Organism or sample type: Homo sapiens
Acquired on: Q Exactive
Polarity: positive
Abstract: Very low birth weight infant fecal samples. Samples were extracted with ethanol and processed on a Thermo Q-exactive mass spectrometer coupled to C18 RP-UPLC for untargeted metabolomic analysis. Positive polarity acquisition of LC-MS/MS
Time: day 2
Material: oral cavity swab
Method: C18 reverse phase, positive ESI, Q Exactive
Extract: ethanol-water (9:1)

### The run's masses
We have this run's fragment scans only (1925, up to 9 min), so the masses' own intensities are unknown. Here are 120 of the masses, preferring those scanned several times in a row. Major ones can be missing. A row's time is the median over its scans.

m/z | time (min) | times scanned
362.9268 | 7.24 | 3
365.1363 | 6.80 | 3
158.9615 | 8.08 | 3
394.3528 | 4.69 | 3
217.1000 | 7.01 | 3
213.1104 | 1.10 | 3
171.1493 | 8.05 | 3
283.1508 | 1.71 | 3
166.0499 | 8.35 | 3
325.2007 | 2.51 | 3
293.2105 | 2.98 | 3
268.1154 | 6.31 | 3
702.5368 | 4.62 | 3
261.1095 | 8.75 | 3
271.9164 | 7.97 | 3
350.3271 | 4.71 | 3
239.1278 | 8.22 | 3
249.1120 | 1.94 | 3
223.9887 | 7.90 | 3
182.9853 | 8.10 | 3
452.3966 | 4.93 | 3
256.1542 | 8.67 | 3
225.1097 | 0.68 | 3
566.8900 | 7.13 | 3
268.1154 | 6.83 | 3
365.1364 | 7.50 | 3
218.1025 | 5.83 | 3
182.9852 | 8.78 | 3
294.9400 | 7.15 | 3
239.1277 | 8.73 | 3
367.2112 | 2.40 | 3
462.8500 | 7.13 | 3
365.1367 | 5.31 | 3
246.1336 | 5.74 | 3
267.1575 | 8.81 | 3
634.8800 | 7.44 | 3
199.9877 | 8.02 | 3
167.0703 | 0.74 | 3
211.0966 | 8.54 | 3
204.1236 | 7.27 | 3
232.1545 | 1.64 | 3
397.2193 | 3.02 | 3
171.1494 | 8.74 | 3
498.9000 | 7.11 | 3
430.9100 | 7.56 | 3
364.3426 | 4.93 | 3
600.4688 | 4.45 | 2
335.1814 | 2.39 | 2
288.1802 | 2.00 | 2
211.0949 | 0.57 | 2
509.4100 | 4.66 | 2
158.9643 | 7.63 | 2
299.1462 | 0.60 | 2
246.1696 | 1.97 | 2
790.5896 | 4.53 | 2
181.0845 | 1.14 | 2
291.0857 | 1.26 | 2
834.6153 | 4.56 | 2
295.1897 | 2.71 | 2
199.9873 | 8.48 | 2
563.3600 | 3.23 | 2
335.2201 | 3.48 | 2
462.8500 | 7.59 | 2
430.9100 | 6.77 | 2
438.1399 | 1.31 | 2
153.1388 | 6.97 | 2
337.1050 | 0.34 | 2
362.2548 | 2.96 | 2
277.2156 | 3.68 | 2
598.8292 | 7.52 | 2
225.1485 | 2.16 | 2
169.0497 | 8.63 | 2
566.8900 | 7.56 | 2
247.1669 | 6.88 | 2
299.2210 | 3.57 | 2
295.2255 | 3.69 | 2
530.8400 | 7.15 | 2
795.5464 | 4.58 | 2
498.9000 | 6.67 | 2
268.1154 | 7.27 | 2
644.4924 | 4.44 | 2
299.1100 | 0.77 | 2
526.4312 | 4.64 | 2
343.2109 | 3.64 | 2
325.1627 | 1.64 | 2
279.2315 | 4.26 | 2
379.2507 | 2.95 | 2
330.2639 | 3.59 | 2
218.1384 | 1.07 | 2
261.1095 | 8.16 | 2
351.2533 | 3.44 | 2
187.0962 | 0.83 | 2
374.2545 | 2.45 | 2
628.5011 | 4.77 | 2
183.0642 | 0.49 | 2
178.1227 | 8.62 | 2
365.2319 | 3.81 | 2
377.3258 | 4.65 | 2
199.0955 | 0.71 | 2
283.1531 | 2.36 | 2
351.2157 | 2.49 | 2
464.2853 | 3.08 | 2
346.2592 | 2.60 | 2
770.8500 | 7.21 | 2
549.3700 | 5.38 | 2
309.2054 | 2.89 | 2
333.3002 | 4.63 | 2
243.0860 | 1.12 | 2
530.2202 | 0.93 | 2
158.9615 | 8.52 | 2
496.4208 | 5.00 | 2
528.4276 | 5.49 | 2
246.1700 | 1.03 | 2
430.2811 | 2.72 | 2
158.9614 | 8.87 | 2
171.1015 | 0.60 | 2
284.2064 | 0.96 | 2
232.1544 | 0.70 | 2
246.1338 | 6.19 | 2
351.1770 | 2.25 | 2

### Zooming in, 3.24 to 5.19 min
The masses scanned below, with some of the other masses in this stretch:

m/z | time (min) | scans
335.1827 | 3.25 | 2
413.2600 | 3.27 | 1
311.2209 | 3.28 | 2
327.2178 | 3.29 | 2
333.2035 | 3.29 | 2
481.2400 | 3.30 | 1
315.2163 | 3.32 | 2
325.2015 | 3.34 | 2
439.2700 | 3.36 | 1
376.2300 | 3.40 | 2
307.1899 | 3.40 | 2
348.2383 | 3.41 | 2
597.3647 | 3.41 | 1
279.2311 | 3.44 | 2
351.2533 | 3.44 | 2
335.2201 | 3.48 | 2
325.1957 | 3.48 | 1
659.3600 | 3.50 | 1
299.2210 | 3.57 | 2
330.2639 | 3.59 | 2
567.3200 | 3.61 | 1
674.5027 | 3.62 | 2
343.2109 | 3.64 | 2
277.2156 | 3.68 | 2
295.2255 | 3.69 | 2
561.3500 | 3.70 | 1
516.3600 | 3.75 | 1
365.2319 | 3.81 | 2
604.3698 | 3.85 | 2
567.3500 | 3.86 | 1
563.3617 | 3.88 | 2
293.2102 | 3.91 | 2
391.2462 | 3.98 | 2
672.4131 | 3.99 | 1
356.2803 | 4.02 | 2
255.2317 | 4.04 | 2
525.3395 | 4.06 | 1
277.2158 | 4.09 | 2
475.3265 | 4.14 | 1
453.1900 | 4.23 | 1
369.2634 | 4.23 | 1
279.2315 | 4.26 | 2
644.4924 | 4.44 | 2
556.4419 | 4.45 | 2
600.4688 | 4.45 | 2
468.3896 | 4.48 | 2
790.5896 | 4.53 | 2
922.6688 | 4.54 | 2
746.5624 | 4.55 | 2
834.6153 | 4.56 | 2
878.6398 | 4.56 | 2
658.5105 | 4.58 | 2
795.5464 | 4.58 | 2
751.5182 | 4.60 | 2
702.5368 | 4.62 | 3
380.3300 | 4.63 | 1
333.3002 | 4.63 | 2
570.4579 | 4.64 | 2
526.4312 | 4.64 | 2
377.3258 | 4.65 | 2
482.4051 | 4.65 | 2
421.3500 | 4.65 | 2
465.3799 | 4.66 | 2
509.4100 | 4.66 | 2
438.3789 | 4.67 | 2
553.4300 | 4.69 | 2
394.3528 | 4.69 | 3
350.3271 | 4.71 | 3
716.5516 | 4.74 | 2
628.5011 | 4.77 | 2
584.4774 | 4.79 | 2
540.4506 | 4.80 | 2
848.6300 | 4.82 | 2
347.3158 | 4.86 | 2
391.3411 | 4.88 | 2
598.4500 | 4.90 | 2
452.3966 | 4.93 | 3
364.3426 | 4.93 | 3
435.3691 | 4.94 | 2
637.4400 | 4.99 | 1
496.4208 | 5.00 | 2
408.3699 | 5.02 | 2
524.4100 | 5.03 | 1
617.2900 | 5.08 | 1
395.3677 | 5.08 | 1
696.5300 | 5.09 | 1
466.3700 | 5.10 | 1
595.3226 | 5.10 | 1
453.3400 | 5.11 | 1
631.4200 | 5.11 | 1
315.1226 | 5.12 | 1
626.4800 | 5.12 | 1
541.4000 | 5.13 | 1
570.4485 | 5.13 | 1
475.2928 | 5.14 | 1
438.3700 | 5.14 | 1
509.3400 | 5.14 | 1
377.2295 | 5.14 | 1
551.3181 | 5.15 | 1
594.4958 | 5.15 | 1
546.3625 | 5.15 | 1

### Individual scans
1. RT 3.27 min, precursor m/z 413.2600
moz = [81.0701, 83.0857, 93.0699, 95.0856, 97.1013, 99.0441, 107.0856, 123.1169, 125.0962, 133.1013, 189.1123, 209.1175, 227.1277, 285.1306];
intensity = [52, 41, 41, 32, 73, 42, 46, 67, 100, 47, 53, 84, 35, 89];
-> By mass alone: 133.1013 C10H13+, 123.1169 C9H15+, 107.0856 C8H11+, 97.1013 C7H13+, 95.0856 C7H11+, 93.0699 C7H9+, 83.0857 C6H11+, 81.0701 C6H9+. Formula: undetermined. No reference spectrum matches.

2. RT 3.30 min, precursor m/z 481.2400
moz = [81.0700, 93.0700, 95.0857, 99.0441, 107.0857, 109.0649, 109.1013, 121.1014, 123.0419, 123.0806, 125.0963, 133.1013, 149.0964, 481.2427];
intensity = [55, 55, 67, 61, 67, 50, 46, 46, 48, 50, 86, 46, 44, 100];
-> C23H38NaO9+; most likely C23H38O9 as [M+Na]+. No structure assigned. This ion alone may not settle the call. Confidence 0.78.
Peaks: m/z 481.2427 precursor; m/z 149.0964 C10H13O+; m/z 133.1013 C10H13+; m/z 123.0419 C5H8NaO2+; m/z 109.1013 C8H13+; m/z 109.0649 C7H9O+; m/z 107.0857 C8H11+; m/z 99.0441 C5H7O2+; m/z 95.0857 C7H11+; m/z 93.0700 C7H9+; m/z 81.0700 C6H9+

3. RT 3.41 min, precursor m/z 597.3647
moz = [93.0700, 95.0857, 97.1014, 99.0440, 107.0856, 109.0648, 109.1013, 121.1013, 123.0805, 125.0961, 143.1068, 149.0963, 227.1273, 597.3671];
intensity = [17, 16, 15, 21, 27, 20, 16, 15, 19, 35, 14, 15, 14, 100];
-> Ion formula probably C32H53O10+. This ion alone may not settle the call. Confidence 0.59.
Peaks: m/z 597.3671 precursor; m/z 227.1273 C12H19O4+; m/z 149.0963 C10H13O+; m/z 143.1068 C8H15O2+; m/z 109.1013 C8H13+; m/z 109.0648 C7H9O+; m/z 107.0856 C8H11+; m/z 99.0440 C5H7O2+; m/z 97.1014 C7H13+; m/z 95.0857 C7H11+; m/z 93.0700 C7H9+

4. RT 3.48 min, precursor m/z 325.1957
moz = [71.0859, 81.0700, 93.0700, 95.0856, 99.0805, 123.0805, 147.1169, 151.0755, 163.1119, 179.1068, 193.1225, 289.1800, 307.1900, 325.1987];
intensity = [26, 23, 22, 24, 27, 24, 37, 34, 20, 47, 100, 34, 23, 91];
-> By mass alone: 147.1169 C11H15+, 95.0856 C7H11+, 93.0700 C7H9+, 81.0700 C6H9+, 71.0859 C5H11+. Formula: undetermined. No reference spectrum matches.

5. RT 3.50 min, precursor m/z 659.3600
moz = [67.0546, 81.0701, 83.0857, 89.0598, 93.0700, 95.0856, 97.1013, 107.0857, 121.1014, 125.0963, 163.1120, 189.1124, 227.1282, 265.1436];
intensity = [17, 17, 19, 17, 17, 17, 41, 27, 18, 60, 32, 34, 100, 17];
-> Ion formula probably C31H56NaO13+. The call may need more than this one scan. Confidence 0.55.
Peaks: m/z 265.1436 C15H21O4+; m/z 227.1282 C12H19O4+; m/z 189.1124 C9H17O4+; m/z 163.1120 C11H15O+; m/z 107.0857 C8H11+; m/z 97.1013 C7H13+; m/z 95.0856 C7H11+; m/z 93.0700 C7H9+; m/z 89.0598 C4H9O2+; m/z 83.0857 C6H11+; m/z 81.0701 C6H9+; m/z 67.0546 C5H7+

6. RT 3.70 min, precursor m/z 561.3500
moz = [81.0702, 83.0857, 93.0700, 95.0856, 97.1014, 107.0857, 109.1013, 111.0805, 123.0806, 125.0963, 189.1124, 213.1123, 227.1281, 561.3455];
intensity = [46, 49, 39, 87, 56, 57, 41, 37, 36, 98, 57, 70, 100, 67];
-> By mass alone: 109.1013 C8H13+, 107.0857 C8H11+, 97.1014 C7H13+, 95.0856 C7H11+, 93.0700 C7H9+, 83.0857 C6H11+, 81.0702 C6H9+. Tentative formulas, best first: C26H49N4O9+ 0.13. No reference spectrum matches.

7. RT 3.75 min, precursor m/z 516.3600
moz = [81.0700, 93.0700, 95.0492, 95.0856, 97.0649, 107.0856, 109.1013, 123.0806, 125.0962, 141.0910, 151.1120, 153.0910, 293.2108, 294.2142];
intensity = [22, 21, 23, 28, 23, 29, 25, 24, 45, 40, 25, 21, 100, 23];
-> By mass alone: 151.1120 C10H15O+, 109.1013 C8H13+, 107.0856 C8H11+, 95.0856 C7H11+, 93.0700 C7H9+, 81.0700 C6H9+. Formula: undetermined. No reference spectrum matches.

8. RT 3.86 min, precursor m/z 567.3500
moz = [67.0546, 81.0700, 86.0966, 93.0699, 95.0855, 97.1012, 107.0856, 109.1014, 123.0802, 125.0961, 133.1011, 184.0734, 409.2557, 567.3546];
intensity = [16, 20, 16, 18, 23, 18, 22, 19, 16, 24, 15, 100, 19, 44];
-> By mass alone: 133.1011 C10H13+, 109.1014 C8H13+, 107.0856 C8H11+, 97.1012 C7H13+, 95.0855 C7H11+, 93.0699 C7H9+, 86.0966 C5H12N+, 81.0700 C6H9+, 67.0546 C5H7+. Formula: undetermined. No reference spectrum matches.

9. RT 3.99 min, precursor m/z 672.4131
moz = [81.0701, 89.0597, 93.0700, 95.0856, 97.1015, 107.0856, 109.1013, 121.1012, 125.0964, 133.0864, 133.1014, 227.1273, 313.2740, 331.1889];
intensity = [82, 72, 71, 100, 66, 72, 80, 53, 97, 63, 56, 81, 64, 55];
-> C31H62NO14+; most likely C31H58O14 as [M+NH4]+. No structure assigned. A better scan would help confirm this. Confidence 0.72.
Peaks: m/z 331.1889 C20H27O4+; m/z 313.2740 C19H37O3+; m/z 227.1273 C12H19O4+; m/z 133.1014 C10H13+; m/z 133.0864 C6H13O3+; m/z 109.1013 C8H13+; m/z 107.0856 C8H11+; m/z 97.1015 C7H13+; m/z 95.0856 C7H11+; m/z 93.0700 C7H9+; m/z 89.0597 C4H9O2+; m/z 81.0701 C6H9+

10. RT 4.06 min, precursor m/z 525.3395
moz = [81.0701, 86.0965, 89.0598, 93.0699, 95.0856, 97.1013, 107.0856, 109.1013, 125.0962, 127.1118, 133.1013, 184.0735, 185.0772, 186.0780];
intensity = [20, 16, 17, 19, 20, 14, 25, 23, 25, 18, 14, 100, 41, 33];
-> By mass alone: 133.1013 C10H13+, 109.1013 C8H13+, 107.0856 C8H11+, 97.1013 C7H13+, 95.0856 C7H11+, 93.0699 C7H9+, 89.0598 C4H9O2+, 86.0965 C5H12N+, 81.0701 C6H9+. Often a marker: 89.0598 (polyethylene glycol unit); isomers are possible. Formula: undetermined. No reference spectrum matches.

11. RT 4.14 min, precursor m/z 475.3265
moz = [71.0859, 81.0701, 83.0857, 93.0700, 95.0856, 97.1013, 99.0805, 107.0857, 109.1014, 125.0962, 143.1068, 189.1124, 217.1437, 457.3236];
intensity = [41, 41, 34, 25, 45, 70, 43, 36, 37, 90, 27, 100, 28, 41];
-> Tentative formulas, best first: C25H47O8+ 0.67. The first would be C25H46O8 as [M+H]+. Under C25H47O8+: fragments: 217.1437 C11H21O4+, 189.1124 C9H17O4+, 143.1068 C8H15O2+, 109.1014 C8H13+, 107.0857 C8H11+, 99.0805 C6H11O+, 97.1013 C7H13+, 95.0856 C7H11+, 93.0700 C7H9+, 83.0857 C6H11+, 81.0701 C6H9+, 71.0859 C5H11+. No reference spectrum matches.

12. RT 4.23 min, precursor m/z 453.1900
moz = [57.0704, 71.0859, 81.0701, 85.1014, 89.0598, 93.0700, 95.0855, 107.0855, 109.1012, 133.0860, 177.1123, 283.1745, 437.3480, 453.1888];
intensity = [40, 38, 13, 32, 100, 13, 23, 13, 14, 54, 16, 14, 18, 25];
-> Ion formula probably C24H30NaO7+. This ion alone may not settle the call. Confidence 0.57.
Peaks: m/z 453.1888 precursor; m/z 109.1012 C8H13+; m/z 107.0855 C8H11+; m/z 95.0855 C7H11+; m/z 93.0700 C7H9+; m/z 85.1014 C6H13+; m/z 81.0701 C6H9+; m/z 71.0859 C5H11+; m/z 57.0704 C4H9+

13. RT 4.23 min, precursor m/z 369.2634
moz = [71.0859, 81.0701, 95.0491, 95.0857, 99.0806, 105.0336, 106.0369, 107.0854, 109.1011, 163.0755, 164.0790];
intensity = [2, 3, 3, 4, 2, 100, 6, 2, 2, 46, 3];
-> Ion formula probably C21H37O5+. This ion alone may not settle the call. Confidence 0.82.
Peaks: m/z 163.0755 C10H11O2+; m/z 105.0336 C7H5O+

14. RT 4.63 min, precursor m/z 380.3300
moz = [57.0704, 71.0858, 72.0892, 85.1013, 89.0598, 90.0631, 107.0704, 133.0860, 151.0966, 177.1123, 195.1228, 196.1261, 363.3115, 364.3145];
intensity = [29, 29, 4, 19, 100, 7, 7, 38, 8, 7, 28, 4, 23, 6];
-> By mass alone: 107.0704 C4H11O3+, 89.0598 C4H9O2+, 85.1013 C6H13+, 71.0858 C5H11+, 57.0704 C4H9+. Often a marker: 89.0598 (polyethylene glycol unit); isomers are possible. Formula: undetermined. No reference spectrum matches.

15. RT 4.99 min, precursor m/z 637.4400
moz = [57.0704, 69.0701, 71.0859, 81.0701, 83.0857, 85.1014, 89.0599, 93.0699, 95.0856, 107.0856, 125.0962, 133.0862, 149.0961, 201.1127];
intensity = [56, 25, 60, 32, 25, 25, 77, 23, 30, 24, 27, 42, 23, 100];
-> By mass alone: 133.0862 C6H13O3+, 107.0856 C8H11+, 95.0856 C7H11+, 93.0699 C7H9+, 89.0599 C4H9O2+, 85.1014 C6H13+, 83.0857 C6H11+, 81.0701 C6H9+, 71.0859 C5H11+, 69.0701 C5H9+, 57.0704 C4H9+. Often a marker: 133.0862 (polyethylene glycol unit), 89.0599 (polyethylene glycol unit); isomers are possible. Tentative formulas, best first: C35H61N2O8+ 0.09. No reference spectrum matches.

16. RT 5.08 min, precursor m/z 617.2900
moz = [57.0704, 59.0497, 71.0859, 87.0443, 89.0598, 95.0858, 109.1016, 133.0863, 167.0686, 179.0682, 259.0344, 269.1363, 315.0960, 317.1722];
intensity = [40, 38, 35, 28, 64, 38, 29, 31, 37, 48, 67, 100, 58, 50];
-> By mass alone: 133.0863 C6H13O3+, 109.1016 C8H13+, 95.0858 C7H11+, 89.0598 C4H9O2+, 87.0443 C4H7O2+, 71.0859 C5H11+, 59.0497 C3H7O+, 57.0704 C4H9+. Often a marker: 133.0863 (polyethylene glycol unit), 89.0598 (polyethylene glycol unit); isomers are possible. Formula: undetermined. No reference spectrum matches.

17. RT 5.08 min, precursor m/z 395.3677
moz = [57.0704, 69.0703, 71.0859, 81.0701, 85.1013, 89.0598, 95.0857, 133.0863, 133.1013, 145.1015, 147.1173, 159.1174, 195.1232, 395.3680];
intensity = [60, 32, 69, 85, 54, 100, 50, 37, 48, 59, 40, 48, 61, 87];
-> Ion formula probably C29H47+. Confidence 0.57.
Peaks: m/z 395.3680 precursor; m/z 159.1174 C12H15+; m/z 147.1173 C11H15+; m/z 145.1015 C11H13+; m/z 133.1013 C10H13+; m/z 95.0857 C7H11+; m/z 85.1013 C6H13+; m/z 81.0701 C6H9+; m/z 71.0859 C5H11+; m/z 69.0703 C5H9+; m/z 57.0704 C4H9+

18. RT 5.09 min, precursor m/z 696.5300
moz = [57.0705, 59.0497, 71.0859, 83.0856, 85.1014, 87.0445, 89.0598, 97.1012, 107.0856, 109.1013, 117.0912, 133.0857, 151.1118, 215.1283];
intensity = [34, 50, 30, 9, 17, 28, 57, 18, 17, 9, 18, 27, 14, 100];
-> Ion formula probably C36H74NO11+. A better scan would help confirm this. Confidence 0.72.
Peaks: m/z 215.1283 C11H19O4+; m/z 151.1118 C10H15O+; m/z 133.0857 C6H13O3+; m/z 117.0912 C6H13O2+; m/z 109.1013 C8H13+; m/z 107.0856 C8H11+; m/z 97.1012 C7H13+; m/z 89.0598 C4H9O2+; m/z 87.0445 C4H7O2+; m/z 85.1014 C6H13+; m/z 83.0856 C6H11+; m/z 71.0859 C5H11+; m/z 59.0497 C3H7O+; m/z 57.0705 C4H9+

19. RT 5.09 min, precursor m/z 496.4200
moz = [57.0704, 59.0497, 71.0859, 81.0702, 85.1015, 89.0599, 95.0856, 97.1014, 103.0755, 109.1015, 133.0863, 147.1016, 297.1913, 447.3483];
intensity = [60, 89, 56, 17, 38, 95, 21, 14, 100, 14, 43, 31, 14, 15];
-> Ion formula probably C26H58NO7+. Confidence 0.52.
Peaks: m/z 297.1913 C13H29O7+; m/z 147.1016 C7H15O3+; m/z 109.1015 C8H13+; m/z 103.0755 C5H11O2+; m/z 97.1014 C7H13+; m/z 95.0856 C7H11+; m/z 85.1015 C6H13+; m/z 81.0702 C6H9+; m/z 71.0859 C5H11+; m/z 59.0497 C3H7O+; m/z 57.0704 C4H9+
Chance of each structure for C26H54O7 [M+NH4]+: CCCCCCCCCCCCCOCCOCCOCCOCCOCCOCCOC, p=0.22; 3,6,9,12,15,18-Hexaoxadotriacontan-1-ol, CCCCCCCCCCCCCCOCCOCCOCCOCCOCCOCCO, p=0.04; not listed, p=0.74

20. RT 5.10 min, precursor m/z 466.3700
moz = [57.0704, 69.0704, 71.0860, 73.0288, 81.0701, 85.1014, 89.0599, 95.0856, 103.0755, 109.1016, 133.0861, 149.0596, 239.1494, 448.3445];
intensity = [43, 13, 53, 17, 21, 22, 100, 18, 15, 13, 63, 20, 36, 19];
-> By mass alone: 133.0861 C6H13O3+, 109.1016 C8H13+, 95.0856 C7H11+, 89.0599 C4H9O2+, 85.1014 C6H13+, 81.0701 C6H9+, 73.0288 C3H5O2+, 71.0860 C5H11+, 69.0704 C5H9+, 57.0704 C4H9+. Often a marker: 133.0861 (polyethylene glycol unit), 89.0599 (polyethylene glycol unit); isomers are possible. Formula: undetermined. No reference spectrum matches.

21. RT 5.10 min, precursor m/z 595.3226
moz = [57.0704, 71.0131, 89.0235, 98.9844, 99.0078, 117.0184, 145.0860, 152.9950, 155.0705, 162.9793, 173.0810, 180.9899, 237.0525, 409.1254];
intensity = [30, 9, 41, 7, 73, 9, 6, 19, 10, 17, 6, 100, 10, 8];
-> Ion formula probably C28H52O11P+. Confidence 0.65.
Peaks: m/z 409.1254 C16H26O10P+; m/z 237.0525 C8H14O6P+; m/z 180.9899 C4H6O6P+; m/z 173.0810 C8H13O4+; m/z 162.9793 C4H4O5P+; m/z 155.0705 C8H11O3+; m/z 152.9950 C3H6O5P+; m/z 145.0860 C7H13O3+; m/z 117.0184 C4H5O4+; m/z 99.0078 C4H3O3+; m/z 98.9844 H4O4P+; m/z 89.0235 C3H5O3+; m/z 71.0131 C3H3O2+; m/z 57.0704 C4H9+

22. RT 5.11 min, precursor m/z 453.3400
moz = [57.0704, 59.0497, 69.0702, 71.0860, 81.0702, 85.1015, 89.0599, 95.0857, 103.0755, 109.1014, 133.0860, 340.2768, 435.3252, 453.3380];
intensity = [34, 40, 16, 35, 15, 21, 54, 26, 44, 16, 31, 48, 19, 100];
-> By mass alone: 109.1014 C8H13+, 95.0857 C7H11+, 89.0599 C4H9O2+, 85.1015 C6H13+, 81.0702 C6H9+, 71.0860 C5H11+, 69.0702 C5H9+, 59.0497 C3H7O+, 57.0704 C4H9+. Often a marker: 89.0599 (polyethylene glycol unit); isomers are possible. Formula: undetermined. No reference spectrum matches.

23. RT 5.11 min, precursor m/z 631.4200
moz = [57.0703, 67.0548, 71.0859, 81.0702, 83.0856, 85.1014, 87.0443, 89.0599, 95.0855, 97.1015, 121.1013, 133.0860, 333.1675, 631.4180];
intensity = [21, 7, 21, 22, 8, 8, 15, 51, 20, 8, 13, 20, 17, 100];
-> Tentative formulas, best first: C37H59O8+ 0.69. The first would be C37H58O8 as [M+H]+. Under C37H59O8+: peaks explained: 97.1015 C7H13+, 95.0855 C7H11+, 87.0443 C4H7O2+, 85.1014 C6H13+, 83.0856 C6H11+, 81.0702 C6H9+, 71.0859 C5H11+, 67.0548 C5H7+, 57.0703 C4H9+. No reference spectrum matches.

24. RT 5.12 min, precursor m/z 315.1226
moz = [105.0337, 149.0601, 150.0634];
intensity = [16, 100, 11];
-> [M+H]+ of C18H18O5, probably Diethylene glycol dibenzoate, O=C(OCCOCCOC(=O)c1ccccc1)c1ccccc1. Confidence 0.84.
Peaks: m/z 149.0601 C9H9O2+ (piece *CCOC(=O)c1ccccc1); m/z 105.0337 C7H5O+ benzoyl
Chance of each structure for C18H18O5 [M+H]+: Diethylene glycol dibenzoate, O=C(OCCOCCOC(=O)c1ccccc1)c1ccccc1, p=0.84; not listed, p=0.16

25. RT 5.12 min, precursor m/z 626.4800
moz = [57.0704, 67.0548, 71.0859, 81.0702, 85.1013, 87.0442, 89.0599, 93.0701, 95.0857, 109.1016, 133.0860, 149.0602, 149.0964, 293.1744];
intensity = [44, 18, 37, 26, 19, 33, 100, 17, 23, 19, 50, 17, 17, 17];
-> C32H68NO10+; most likely C32H64O10 as [M+NH4]+. No structure assigned. A better scan would help confirm this. Confidence 0.70.
Peaks: m/z 293.1744 C17H25O4+; m/z 149.0964 C10H13O+; m/z 149.0602 C9H9O2+; m/z 133.0860 C6H13O3+; m/z 109.1016 C8H13+; m/z 95.0857 C7H11+; m/z 93.0701 C7H9+; m/z 89.0599 C4H9O2+; m/z 87.0442 C4H7O2+; m/z 85.1013 C6H13+; m/z 81.0702 C6H9+; m/z 71.0859 C5H11+; m/z 67.0548 C5H7+; m/z 57.0704 C4H9+
Chance of each structure for C32H64O10 [M+NH4]+: CCCCCCCCCCCCCCCC(=O)OCCOCCOCCOCCOCCOCCOCCOCCO, p=0.33; not listed, p=0.67

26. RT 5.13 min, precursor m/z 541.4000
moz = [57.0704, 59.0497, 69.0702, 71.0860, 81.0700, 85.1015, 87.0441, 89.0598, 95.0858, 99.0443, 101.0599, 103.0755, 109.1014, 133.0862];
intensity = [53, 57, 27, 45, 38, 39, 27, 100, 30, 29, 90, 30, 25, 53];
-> By mass alone: 133.0862 C6H13O3+, 109.1014 C8H13+, 101.0599 C5H9O2+, 99.0443 C5H7O2+, 95.0858 C7H11+, 89.0598 C4H9O2+, 87.0441 C4H7O2+, 85.1015 C6H13+, 81.0700 C6H9+, 71.0860 C5H11+, 69.0702 C5H9+, 59.0497 C3H7O+, 57.0704 C4H9+. Often a marker: 133.0862 (polyethylene glycol unit), 89.0598 (polyethylene glycol unit); isomers are possible. Formula: undetermined. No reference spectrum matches.

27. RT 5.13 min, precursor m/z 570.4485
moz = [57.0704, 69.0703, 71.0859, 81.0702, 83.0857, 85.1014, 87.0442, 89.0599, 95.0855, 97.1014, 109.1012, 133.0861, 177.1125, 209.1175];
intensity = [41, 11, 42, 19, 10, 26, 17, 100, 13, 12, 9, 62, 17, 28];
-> By mass alone: 109.1012 C8H13+, 97.1014 C7H13+, 95.0855 C7H11+, 89.0599 C4H9O2+, 87.0442 C4H7O2+, 85.1014 C6H13+, 83.0857 C6H11+, 81.0702 C6H9+, 71.0859 C5H11+, 69.0703 C5H9+, 57.0704 C4H9+. Often a marker: 89.0599 (polyethylene glycol unit); isomers are possible. Formula: undetermined. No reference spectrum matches.

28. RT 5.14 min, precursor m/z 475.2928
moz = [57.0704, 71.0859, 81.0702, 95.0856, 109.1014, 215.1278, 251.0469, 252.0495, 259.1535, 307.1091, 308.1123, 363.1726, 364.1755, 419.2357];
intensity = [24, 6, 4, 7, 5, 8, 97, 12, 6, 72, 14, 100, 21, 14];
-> By mass alone: 95.0856 C7H11+, 71.0859 C5H11+, 57.0704 C4H9+. Formula: undetermined. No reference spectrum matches. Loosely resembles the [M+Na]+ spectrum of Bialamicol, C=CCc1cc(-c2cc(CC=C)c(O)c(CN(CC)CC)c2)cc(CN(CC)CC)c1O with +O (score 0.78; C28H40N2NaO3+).

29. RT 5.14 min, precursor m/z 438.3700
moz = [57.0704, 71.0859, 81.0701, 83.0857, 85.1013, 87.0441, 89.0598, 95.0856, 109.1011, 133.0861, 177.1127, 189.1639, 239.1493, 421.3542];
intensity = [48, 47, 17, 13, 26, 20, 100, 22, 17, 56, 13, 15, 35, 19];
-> By mass alone: 133.0861 C6H13O3+, 109.1011 C8H13+, 95.0856 C7H11+, 89.0598 C4H9O2+, 87.0441 C4H7O2+, 85.1013 C6H13+, 83.0857 C6H11+, 81.0701 C6H9+, 71.0859 C5H11+, 57.0704 C4H9+. Often a marker: 133.0861 (polyethylene glycol unit), 89.0598 (polyethylene glycol unit); isomers are possible. Formula: undetermined. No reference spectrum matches.

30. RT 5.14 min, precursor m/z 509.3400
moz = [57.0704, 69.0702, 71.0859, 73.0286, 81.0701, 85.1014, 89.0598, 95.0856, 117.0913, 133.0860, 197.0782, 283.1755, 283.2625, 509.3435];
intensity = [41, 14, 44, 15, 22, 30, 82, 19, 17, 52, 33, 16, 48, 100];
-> By mass alone: 117.0913 C6H13O2+, 95.0856 C7H11+, 89.0598 C4H9O2+, 85.1014 C6H13+, 81.0701 C6H9+, 73.0286 C3H5O2+, 71.0859 C5H11+, 69.0702 C5H9+, 57.0704 C4H9+. Often a marker: 89.0598 (polyethylene glycol unit); isomers are possible. Formula: undetermined. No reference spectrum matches.

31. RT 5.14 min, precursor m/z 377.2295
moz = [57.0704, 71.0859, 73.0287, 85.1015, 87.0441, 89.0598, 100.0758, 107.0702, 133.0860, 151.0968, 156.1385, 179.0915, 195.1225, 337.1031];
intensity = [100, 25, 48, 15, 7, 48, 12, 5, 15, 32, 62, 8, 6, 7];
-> By mass alone: 156.1385 C9H18NO+, 107.0702 C4H11O3+, 89.0598 C4H9O2+, 87.0441 C4H7O2+, 85.1015 C6H13+, 73.0287 C3H5O2+, 71.0859 C5H11+, 57.0704 C4H9+. Often a marker: 89.0598 (polyethylene glycol unit); isomers are possible. Tentative formulas, best first: C17H33N2O7+ 0.08. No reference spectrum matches.

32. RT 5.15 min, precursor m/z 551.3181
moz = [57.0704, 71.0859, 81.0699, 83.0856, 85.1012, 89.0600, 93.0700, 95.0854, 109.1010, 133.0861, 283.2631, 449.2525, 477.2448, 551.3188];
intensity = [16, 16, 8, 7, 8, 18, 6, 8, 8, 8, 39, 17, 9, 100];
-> C28H48NaO9+; most likely C28H48O9 as [M+Na]+. No structure assigned. Confidence 0.72.
Peaks: m/z 551.3188 precursor; m/z 477.2448 C24H38NaO8+ (loss of C4H10O); m/z 283.2631 C18H35O2+; m/z 133.0861 C6H13O3+; m/z 109.1010 C8H13+; m/z 95.0854 C7H11+; m/z 93.0700 C7H9+; m/z 89.0600 C4H9O2+; m/z 85.1012 C6H13+; m/z 83.0856 C6H11+; m/z 81.0699 C6H9+; m/z 71.0859 C5H11+; m/z 57.0704 C4H9+

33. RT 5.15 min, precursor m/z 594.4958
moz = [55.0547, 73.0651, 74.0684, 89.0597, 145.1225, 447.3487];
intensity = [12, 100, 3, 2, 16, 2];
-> Ion formula probably C32H68NO8+. Confidence 0.52.
Peaks: m/z 145.1225 C8H17O2+; m/z 73.0651 C4H9O+; m/z 55.0547 C4H7+
Chance of each structure for C32H64O8 [M+NH4]+: 1,6,11,16,21,26,31,36-octaoxacyclotetracontane, C1CCOCCCCOCCCCOCCCCOCCCCOCCCCOCCCCOCCCCOC1, p=0.32; not listed, p=0.68

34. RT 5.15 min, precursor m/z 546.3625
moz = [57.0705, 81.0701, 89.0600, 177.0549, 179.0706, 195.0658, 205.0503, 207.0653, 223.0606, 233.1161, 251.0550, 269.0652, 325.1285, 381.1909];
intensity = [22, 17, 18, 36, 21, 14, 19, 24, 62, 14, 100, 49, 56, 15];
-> Elutes with scan 32, and the two masses fit one molecule, C28H48O9, as [M+Na]+ there and [M+NH4]+ here. The ion is then C28H52NO9+.
Peaks: m/z 269.0652 C12H13O7+; m/z 251.0550 C12H11O6+; m/z 233.1161 C14H17O3+; m/z 223.0606 C11H11O5+; m/z 207.0653 C11H11O4+; m/z 205.0503 C11H9O4+; m/z 195.0658 C10H11O4+; m/z 179.0706 C10H11O3+; m/z 177.0549 C10H9O3+; m/z 89.0600 C4H9O2+; m/z 81.0701 C6H9+; m/z 57.0705 C4H9+

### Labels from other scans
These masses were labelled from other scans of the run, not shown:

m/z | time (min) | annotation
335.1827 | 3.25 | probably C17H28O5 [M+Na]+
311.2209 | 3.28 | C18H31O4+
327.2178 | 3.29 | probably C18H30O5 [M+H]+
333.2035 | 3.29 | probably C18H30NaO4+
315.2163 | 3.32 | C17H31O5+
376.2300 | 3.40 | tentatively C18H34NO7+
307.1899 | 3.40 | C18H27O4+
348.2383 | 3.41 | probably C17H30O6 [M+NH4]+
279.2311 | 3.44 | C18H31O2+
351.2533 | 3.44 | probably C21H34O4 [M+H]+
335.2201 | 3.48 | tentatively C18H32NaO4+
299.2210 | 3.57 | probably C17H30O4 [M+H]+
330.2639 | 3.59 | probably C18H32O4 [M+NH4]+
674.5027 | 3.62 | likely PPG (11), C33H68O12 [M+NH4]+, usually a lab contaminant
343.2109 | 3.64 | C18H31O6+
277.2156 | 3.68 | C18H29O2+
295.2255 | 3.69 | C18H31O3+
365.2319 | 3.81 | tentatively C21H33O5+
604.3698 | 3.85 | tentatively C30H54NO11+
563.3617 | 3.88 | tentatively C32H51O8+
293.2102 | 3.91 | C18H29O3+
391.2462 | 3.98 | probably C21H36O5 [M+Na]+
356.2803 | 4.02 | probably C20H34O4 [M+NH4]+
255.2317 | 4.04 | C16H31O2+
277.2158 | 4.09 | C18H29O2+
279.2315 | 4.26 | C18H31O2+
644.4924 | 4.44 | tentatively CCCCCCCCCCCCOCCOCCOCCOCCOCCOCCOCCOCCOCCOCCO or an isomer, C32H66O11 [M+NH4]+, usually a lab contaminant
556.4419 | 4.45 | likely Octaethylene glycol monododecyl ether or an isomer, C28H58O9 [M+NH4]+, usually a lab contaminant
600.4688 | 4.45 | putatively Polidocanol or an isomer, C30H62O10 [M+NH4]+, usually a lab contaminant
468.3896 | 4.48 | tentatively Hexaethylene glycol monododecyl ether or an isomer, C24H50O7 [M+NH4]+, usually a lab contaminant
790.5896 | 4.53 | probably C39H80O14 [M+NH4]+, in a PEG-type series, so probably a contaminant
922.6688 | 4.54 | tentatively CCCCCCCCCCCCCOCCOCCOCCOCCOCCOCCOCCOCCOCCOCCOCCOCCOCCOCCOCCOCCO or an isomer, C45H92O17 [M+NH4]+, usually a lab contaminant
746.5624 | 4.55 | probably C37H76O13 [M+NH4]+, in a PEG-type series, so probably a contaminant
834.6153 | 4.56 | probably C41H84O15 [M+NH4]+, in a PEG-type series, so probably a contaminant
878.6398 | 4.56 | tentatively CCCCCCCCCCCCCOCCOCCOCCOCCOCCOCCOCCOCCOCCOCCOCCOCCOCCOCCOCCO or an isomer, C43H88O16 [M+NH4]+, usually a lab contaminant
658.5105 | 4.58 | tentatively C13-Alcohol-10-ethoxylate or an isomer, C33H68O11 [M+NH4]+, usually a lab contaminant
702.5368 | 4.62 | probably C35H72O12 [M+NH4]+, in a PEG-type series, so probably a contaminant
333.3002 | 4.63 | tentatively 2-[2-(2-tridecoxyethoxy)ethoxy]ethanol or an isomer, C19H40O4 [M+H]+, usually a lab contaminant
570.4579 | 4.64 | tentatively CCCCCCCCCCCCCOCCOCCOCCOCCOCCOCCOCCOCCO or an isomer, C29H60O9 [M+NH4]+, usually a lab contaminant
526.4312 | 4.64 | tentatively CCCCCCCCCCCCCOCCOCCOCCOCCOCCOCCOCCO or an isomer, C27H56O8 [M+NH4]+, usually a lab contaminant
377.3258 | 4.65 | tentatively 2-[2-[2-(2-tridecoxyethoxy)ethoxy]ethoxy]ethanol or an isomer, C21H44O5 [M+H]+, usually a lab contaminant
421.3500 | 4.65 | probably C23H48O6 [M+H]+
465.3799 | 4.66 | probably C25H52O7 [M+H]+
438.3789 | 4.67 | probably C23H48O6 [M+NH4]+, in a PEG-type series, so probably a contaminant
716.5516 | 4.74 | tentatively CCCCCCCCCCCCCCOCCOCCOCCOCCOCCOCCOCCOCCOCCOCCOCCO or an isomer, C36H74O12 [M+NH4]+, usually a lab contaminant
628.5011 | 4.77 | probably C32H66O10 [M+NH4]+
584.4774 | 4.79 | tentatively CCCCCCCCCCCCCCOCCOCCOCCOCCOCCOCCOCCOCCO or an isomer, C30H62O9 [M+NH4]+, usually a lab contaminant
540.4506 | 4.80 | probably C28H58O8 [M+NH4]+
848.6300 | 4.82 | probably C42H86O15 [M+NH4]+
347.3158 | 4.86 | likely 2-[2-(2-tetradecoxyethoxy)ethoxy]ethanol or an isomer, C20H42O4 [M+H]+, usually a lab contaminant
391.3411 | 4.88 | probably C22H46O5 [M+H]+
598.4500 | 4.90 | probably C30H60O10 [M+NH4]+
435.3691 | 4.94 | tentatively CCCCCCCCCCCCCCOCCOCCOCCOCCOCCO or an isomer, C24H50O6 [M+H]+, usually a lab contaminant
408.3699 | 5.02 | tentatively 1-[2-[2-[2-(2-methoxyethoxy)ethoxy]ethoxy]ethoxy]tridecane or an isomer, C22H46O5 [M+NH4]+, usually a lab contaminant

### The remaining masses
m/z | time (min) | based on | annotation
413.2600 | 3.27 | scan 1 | not assigned
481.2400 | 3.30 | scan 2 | probably C23H38O9 [M+Na]+
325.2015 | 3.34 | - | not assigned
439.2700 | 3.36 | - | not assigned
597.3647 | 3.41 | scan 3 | tentatively C32H53O10+
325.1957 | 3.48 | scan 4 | not assigned
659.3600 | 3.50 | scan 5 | tentatively C31H56NaO13+
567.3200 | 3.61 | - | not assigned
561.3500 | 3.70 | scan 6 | not assigned
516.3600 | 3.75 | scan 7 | not assigned
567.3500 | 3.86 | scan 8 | not assigned
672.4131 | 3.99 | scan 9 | probably C31H58O14 [M+NH4]+
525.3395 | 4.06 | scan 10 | not assigned
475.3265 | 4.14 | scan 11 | not assigned
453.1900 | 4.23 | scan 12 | tentatively C24H30NaO7+
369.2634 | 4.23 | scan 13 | tentatively C21H37O5+
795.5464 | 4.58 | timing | probably [M+Na]+ of the molecule that gives 790.5896 (C39H80O14), in a PEG-type series, so probably a contaminant
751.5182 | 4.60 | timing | probably [M+Na]+ of the molecule that gives 746.5624 (C37H76O13), in a PEG-type series, so probably a contaminant
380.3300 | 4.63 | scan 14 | not assigned
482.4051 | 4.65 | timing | probably [M+NH4]+ of the molecule that gives 465.3799 (C25H52O7)
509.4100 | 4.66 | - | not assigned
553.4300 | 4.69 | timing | probably [M+H]+ of the molecule that gives 570.4579 (tentatively CCCCCCCCCCCCCOCCOCCOCCOCCOCCOCCOCCOCCO or an isomer), usually a lab contaminant
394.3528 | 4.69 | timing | probably [M+NH4]+ of the molecule that gives 377.3258 (C21H44O5), usually a lab contaminant
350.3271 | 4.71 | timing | probably [M+NH4]+ of the molecule that gives 333.3002 (tentatively 2-[2-(2-tridecoxyethoxy)ethoxy]ethanol or an isomer), usually a lab contaminant
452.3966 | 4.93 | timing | probably [M+NH4]+ of the molecule that gives 435.3691 (tentatively CCCCCCCCCCCCCCOCCOCCOCCOCCOCCO or an isomer), usually a lab contaminant
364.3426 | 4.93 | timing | probably [M+NH4]+ of the molecule that gives 347.3158 (likely 2-[2-(2-tetradecoxyethoxy)ethoxy]ethanol or an isomer), usually a lab contaminant
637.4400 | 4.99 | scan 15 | not assigned
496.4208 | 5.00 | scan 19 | tentatively C26H58NO7+
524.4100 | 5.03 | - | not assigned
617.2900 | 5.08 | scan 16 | not assigned
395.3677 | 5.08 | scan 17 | tentatively C29H47+
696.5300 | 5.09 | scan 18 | tentatively C36H74NO11+
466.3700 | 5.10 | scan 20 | not assigned
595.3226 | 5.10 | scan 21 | tentatively C28H52O11P+
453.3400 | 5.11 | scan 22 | not assigned
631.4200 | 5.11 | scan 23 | not assigned
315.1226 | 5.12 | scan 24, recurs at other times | likely Diethylene glycol dibenzoate, C18H18O5 [M+H]+, usually a lab contaminant (perhaps background, or a peak's tail)
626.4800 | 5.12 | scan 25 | probably C32H64O10 [M+NH4]+
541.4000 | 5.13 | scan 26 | not assigned
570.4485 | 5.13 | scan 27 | not assigned
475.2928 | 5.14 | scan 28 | not assigned
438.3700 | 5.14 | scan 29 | not assigned
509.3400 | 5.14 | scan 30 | not assigned
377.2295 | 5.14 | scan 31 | not assigned
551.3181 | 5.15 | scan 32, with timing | probably [M+Na]+ of the molecule that gives 546.3625 (C28H48O9)
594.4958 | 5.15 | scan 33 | tentatively C32H68NO8+
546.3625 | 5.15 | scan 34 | probably C28H48O9 [M+NH4]+

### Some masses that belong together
- At 4.53 min, 2 masses probably come from one molecule, C39H80O14, in a PEG-type series, so probably a contaminant: 790.5896 [M+NH4]+ and 795.5464 [M+Na]+.
- At 4.55 min, 2 masses probably come from one molecule, C37H76O13, in a PEG-type series, so probably a contaminant: 746.5624 [M+NH4]+ and 751.5182 [M+Na]+.
- At 4.63 min, 2 masses probably come from one molecule, tentatively 2-[2-(2-tridecoxyethoxy)ethoxy]ethanol or an isomer (C19H40O4), usually a lab contaminant: 333.3002 [M+H]+ and 350.3271 [M+NH4]+.
- At 4.64 min, 2 masses probably come from one molecule, tentatively CCCCCCCCCCCCCOCCOCCOCCOCCOCCOCCOCCOCCO or an isomer (C29H60O9), usually a lab contaminant: 570.4579 [M+NH4]+ and 553.4300 [M+H]+.
- At 4.65 min, 2 masses probably come from one molecule, tentatively 2-[2-[2-(2-tridecoxyethoxy)ethoxy]ethoxy]ethanol or an isomer (C21H44O5), usually a lab contaminant: 377.3258 [M+H]+ and 394.3528 [M+NH4]+.
- At 4.66 min, 2 masses probably come from one molecule, C25H52O7: 465.3799 [M+H]+ and 482.4051 [M+NH4]+.
- At 4.86 min, 2 masses probably come from one molecule, likely 2-[2-(2-tetradecoxyethoxy)ethoxy]ethanol or an isomer (C20H42O4), usually a lab contaminant: 347.3158 [M+H]+ and 364.3426 [M+NH4]+.
- At 4.94 min, 2 masses probably come from one molecule, tentatively CCCCCCCCCCCCCCOCCOCCOCCOCCOCCO or an isomer (C24H50O6), usually a lab contaminant: 435.3691 [M+H]+ and 452.3966 [M+NH4]+.
- At 5.15 min, 2 masses probably come from one molecule, C28H48O9: 546.3625 [M+NH4]+ and 551.3181 [M+Na]+.